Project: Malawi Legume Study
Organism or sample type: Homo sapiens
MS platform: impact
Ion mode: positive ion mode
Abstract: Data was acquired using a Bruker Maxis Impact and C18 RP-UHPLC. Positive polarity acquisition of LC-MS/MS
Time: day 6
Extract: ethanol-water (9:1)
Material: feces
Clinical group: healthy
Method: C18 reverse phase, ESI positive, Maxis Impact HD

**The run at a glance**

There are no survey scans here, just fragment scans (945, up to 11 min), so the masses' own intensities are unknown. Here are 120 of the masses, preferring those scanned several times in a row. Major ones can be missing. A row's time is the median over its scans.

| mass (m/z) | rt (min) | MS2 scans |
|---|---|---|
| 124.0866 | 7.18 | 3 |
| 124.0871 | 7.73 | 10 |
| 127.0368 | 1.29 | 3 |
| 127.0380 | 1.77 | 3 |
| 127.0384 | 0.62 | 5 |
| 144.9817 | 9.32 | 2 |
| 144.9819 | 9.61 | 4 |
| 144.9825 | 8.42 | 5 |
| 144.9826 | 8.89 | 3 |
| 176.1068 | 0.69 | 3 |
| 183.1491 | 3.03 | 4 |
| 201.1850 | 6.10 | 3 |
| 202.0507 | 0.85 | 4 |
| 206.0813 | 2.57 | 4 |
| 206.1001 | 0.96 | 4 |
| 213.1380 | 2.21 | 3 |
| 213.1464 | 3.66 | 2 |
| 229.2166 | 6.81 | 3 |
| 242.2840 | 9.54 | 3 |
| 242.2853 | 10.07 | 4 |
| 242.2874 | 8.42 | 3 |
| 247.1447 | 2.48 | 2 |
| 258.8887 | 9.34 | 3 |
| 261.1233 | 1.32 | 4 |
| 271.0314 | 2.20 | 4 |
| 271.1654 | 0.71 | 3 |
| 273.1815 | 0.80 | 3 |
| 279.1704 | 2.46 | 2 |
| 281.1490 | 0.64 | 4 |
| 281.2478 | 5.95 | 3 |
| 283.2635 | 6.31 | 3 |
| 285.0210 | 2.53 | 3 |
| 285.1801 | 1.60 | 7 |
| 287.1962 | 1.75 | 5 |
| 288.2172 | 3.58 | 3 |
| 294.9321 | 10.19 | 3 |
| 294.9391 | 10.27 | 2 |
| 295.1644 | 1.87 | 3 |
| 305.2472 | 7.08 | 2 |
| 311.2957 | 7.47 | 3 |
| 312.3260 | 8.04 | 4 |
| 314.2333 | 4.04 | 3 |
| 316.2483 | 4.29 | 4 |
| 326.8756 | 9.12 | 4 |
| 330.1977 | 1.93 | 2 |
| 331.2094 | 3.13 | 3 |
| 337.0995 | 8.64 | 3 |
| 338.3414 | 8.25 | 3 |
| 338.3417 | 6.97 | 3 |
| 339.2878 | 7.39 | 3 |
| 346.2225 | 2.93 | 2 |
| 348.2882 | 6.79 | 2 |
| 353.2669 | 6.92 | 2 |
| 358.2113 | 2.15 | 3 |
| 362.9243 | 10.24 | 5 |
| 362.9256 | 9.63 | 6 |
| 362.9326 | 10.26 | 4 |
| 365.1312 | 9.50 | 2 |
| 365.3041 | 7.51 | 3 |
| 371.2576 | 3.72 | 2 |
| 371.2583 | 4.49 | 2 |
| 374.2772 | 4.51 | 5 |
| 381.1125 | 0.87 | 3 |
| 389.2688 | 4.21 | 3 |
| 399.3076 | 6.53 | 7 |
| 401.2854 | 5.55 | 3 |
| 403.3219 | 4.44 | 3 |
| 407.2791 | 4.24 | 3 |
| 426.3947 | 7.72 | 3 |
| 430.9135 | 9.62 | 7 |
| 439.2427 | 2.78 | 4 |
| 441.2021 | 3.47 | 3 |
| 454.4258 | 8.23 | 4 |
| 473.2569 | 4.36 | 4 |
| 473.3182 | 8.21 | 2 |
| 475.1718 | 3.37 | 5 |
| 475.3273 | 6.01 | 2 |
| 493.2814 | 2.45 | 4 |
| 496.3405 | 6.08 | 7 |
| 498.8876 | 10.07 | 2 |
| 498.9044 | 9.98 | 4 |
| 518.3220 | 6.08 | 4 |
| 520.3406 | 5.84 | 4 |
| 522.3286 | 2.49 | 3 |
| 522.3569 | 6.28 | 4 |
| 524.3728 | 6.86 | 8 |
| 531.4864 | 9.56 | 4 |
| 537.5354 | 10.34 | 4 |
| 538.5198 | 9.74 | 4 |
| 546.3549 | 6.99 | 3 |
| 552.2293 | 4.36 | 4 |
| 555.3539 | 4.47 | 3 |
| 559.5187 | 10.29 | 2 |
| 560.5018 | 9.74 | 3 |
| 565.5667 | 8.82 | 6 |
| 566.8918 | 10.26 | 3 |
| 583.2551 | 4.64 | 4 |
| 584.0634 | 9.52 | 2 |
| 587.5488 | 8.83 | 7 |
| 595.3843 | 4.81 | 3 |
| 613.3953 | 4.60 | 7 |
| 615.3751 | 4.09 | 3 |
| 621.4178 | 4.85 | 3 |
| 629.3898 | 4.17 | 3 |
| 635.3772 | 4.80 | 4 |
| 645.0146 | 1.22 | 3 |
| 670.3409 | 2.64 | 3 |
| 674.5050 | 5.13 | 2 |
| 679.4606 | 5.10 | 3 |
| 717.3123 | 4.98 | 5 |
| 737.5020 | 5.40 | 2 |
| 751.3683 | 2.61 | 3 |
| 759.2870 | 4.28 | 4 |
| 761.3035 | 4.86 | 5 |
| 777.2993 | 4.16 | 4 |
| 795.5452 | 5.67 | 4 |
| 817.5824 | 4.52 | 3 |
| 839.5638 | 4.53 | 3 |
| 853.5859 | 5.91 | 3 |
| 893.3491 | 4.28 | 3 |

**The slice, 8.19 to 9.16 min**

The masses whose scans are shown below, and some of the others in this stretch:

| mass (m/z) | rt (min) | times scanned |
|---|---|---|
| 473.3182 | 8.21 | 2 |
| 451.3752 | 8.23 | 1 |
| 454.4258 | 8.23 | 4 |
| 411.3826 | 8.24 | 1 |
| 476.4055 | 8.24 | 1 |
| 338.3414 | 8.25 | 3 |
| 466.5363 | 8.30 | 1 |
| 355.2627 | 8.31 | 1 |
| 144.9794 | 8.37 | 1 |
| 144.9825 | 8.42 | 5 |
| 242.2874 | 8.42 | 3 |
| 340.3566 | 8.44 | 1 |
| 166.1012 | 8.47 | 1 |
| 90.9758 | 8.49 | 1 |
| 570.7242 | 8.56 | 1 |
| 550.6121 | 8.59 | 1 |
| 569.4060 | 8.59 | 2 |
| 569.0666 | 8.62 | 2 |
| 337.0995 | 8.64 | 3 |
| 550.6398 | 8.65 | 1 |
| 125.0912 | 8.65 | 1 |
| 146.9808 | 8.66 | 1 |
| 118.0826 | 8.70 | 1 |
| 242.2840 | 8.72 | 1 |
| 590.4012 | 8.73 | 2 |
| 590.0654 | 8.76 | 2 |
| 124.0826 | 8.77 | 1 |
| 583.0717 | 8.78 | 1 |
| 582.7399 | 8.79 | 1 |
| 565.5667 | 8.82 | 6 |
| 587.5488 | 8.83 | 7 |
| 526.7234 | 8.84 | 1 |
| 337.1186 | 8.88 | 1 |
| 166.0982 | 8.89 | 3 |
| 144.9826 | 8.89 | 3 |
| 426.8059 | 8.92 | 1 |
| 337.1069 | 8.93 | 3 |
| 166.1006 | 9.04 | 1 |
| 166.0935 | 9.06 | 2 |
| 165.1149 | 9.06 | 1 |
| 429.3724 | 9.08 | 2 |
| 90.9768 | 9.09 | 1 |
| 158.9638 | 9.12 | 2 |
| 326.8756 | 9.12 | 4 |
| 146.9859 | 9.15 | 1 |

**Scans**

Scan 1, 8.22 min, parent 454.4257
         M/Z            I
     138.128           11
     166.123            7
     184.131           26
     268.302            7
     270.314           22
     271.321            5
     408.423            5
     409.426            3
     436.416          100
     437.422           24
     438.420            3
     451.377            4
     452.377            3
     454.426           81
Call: [M+H]+ of C28H55NO3; a weak lead is 10-(octadecylamino)-10-oxodecanoic acid, CCCCCCCCCCCCCCCCCCNC(=O)CCCCCCCCC(=O)O or something close to it. Class: Fatty Acyls.
Peak formulas, by exact mass: 138.128 C9H16N+; 166.123 C10H16NO+; 184.131 C10H18NO2+; 270.314 C18H40N+ loss of C10H16O3; 436.416 C28H54NO2+ loss of H2O; 454.426 precursor

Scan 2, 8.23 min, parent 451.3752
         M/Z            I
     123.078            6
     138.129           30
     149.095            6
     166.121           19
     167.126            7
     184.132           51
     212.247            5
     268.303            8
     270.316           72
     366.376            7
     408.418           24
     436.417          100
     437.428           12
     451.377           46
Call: Composition C26H52NaO4+; not identified further. This ion alone may not settle the call. Much of the strong signal is not assigned to this ion.

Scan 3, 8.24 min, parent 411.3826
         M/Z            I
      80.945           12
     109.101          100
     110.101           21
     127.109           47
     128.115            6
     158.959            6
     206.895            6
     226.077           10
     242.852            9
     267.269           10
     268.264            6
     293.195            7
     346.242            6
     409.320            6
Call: Composition C26H51O3+; not identified further. A better scan would help confirm this.
Chance of each structure for C26H50O3 [M+H]+: 10% 4-(oxolan-2-yl)butan-2-yl octadecanoate, CCCCCCCCCCCCCCCCCC(=O)OC(C)CCC1CCCO1; 90% none of these
Peak formulas, by exact mass: 109.101 C8H13+; 267.269 C18H35O+ loss of C8H16O2

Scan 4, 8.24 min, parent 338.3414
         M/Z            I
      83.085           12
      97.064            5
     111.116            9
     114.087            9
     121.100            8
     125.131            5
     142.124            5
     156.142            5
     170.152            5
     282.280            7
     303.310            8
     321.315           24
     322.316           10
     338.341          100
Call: C22H44NO+; most likely C22H43NO as [M+H]+. No structure assigned.

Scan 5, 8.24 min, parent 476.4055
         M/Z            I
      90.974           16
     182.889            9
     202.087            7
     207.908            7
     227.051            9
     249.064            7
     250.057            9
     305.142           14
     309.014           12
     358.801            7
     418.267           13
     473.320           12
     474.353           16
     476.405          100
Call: Appears at about the same time as scan 1, and together they fit one molecule, C28H55NO3, as [M+H]+ there and [M+Na]+ here. The ion is then C28H55NNaO3+.

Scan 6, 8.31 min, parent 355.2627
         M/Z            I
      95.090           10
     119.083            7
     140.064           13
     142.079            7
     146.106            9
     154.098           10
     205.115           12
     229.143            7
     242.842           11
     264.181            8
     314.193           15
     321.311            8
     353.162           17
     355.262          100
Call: Ion formula probably C24H35O2+. A better scan would help confirm this.

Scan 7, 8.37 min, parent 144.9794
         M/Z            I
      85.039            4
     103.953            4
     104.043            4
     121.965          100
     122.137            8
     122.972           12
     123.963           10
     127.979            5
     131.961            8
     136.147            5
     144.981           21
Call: Likely inorganic or metal-containing ion.

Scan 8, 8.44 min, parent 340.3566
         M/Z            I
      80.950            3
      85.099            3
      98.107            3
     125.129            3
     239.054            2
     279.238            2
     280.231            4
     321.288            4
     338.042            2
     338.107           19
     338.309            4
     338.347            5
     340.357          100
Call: Ion formula probably C22H46NO+. A better scan would help confirm this.

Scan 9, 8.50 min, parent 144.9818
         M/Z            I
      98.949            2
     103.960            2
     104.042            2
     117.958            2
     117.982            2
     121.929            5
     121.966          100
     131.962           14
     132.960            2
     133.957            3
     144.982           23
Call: Likely inorganic or metal-containing ion.

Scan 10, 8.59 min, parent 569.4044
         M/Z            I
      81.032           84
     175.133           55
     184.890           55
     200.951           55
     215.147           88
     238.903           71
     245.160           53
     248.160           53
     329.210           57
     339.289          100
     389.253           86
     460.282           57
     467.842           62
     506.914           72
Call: Ion formula probably C32H57O8+. Much of the strong signal is not assigned to this ion.

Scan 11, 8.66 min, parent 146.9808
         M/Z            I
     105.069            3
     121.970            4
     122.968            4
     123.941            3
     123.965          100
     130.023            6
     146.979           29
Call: Likely inorganic or metal-containing ion.

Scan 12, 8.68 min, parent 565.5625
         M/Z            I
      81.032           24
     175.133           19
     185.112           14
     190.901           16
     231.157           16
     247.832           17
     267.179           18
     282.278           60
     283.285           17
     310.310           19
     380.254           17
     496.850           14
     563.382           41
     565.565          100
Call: Ion formula probably C36H73N2O2+. A better scan would help confirm this. Much of the strong signal is not assigned to this ion.

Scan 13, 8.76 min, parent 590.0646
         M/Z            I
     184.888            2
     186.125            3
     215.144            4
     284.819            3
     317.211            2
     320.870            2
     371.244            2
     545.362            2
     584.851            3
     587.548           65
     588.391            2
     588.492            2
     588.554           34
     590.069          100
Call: Likely inorganic or metal-containing ion. A better scan would help confirm this.

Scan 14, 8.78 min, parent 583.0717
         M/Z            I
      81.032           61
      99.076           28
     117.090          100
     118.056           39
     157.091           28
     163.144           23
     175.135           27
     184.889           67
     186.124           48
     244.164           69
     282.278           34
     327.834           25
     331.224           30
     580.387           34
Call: Likely inorganic or metal-containing ion. A better scan would help confirm this.

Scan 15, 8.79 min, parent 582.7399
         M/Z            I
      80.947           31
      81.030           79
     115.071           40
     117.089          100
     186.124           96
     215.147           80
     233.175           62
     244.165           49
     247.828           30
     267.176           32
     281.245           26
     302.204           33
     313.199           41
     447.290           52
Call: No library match. Formula: undetermined.

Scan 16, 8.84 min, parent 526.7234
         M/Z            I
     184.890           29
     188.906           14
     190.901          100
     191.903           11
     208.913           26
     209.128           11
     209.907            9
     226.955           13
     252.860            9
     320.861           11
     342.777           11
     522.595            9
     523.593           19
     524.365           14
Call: Likely inorganic or metal-containing ion. A better scan would help confirm this.

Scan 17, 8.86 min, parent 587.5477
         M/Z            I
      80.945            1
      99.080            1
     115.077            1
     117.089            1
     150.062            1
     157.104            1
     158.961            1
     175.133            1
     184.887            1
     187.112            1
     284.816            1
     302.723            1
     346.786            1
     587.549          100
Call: Ion formula probably C36H72N2NaO2+. This ion alone may not settle the call.

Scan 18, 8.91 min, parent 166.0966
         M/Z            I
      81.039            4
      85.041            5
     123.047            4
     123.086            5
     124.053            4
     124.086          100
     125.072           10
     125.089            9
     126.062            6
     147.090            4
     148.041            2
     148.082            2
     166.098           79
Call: Ion formula probably C8H12N3O+. A better scan would help confirm this.
Peak formulas, by exact mass: 124.086 C6H10N3+ loss of C2H2O; 166.098 precursor

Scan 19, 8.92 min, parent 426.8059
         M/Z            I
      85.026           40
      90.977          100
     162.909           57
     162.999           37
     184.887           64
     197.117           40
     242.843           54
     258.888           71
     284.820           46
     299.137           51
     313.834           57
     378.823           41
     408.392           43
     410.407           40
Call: Ion formula probably C9H6Cl6NaO3S+.

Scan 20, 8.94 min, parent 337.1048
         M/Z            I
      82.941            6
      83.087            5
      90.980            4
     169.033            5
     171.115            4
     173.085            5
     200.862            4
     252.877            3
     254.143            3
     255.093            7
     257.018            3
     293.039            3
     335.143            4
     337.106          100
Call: Ion formula probably C18H18NaO5+. A better scan would help confirm this.

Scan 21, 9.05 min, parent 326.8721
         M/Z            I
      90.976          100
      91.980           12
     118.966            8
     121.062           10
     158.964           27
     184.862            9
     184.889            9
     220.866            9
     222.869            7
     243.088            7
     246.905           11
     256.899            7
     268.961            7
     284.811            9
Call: Likely inorganic or metal-containing ion. A better scan would help confirm this.

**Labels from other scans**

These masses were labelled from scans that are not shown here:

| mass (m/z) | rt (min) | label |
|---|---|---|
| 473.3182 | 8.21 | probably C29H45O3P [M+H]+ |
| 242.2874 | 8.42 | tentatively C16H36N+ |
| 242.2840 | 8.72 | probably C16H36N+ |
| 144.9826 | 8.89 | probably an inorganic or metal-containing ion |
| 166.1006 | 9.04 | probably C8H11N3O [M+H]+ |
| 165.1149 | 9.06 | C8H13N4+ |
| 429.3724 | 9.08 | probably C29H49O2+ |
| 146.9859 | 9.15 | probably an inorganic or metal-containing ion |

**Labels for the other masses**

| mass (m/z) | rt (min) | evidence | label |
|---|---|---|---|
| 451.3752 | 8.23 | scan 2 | probably C26H52NaO4+ (the spectrum may be mixed) |
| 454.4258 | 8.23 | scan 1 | tentatively 10-(octadecylamino)-10-oxodecanoic acid or an isomer, C28H55NO3 [M+H]+, usually a lab contaminant |
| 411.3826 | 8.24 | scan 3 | probably C26H51O3+ |
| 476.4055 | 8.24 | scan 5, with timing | probably [M+Na]+ of the molecule that gives 454.4258 (tentatively 10-(octadecylamino)-10-oxodecanoic acid or an isomer), usually a lab contaminant |
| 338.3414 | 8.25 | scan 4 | probably C22H43NO [M+H]+ |
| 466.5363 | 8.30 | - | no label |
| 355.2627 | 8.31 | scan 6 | tentatively C24H35O2+ |
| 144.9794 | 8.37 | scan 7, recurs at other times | probably an inorganic or metal-containing ion (perhaps background, or a peak's tail) |
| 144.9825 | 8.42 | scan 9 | probably an inorganic or metal-containing ion |
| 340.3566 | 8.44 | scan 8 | tentatively C22H46NO+ |
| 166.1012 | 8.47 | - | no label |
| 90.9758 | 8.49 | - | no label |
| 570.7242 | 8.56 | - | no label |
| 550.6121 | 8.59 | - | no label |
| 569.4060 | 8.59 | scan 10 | tentatively C32H57O8+ (the spectrum may be mixed) |
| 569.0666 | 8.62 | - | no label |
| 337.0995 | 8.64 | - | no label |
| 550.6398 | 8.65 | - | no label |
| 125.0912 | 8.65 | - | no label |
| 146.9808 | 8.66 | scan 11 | probably an inorganic or metal-containing ion |
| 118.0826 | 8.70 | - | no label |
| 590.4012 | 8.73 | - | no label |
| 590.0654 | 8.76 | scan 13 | probably an inorganic or metal-containing ion |
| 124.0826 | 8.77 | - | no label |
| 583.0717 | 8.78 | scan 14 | probably an inorganic or metal-containing ion |
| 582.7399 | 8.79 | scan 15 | no label |
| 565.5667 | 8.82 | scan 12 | tentatively C36H73N2O2+ (the spectrum may be mixed) |
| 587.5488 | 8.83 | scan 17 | tentatively C36H72N2NaO2+ |
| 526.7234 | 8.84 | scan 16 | probably an inorganic or metal-containing ion |
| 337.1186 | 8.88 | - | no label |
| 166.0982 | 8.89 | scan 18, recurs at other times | tentatively C8H12N3O+ (perhaps background, or a peak's tail) |
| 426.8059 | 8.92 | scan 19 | tentatively C9H6Cl6NaO3S+ |
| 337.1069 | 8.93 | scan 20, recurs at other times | tentatively C18H18NaO5+ (perhaps background, or a peak's tail) |
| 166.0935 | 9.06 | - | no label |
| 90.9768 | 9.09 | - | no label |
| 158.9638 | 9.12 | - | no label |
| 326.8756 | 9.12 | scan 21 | probably an inorganic or metal-containing ion |

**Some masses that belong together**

- At 8.23 min, 2 masses probably come from one molecule, tentatively 10-(octadecylamino)-10-oxodecanoic acid or an isomer (C28H55NO3), usually a lab contaminant: 454.4258 [M+H]+ and 476.4055 [M+Na]+.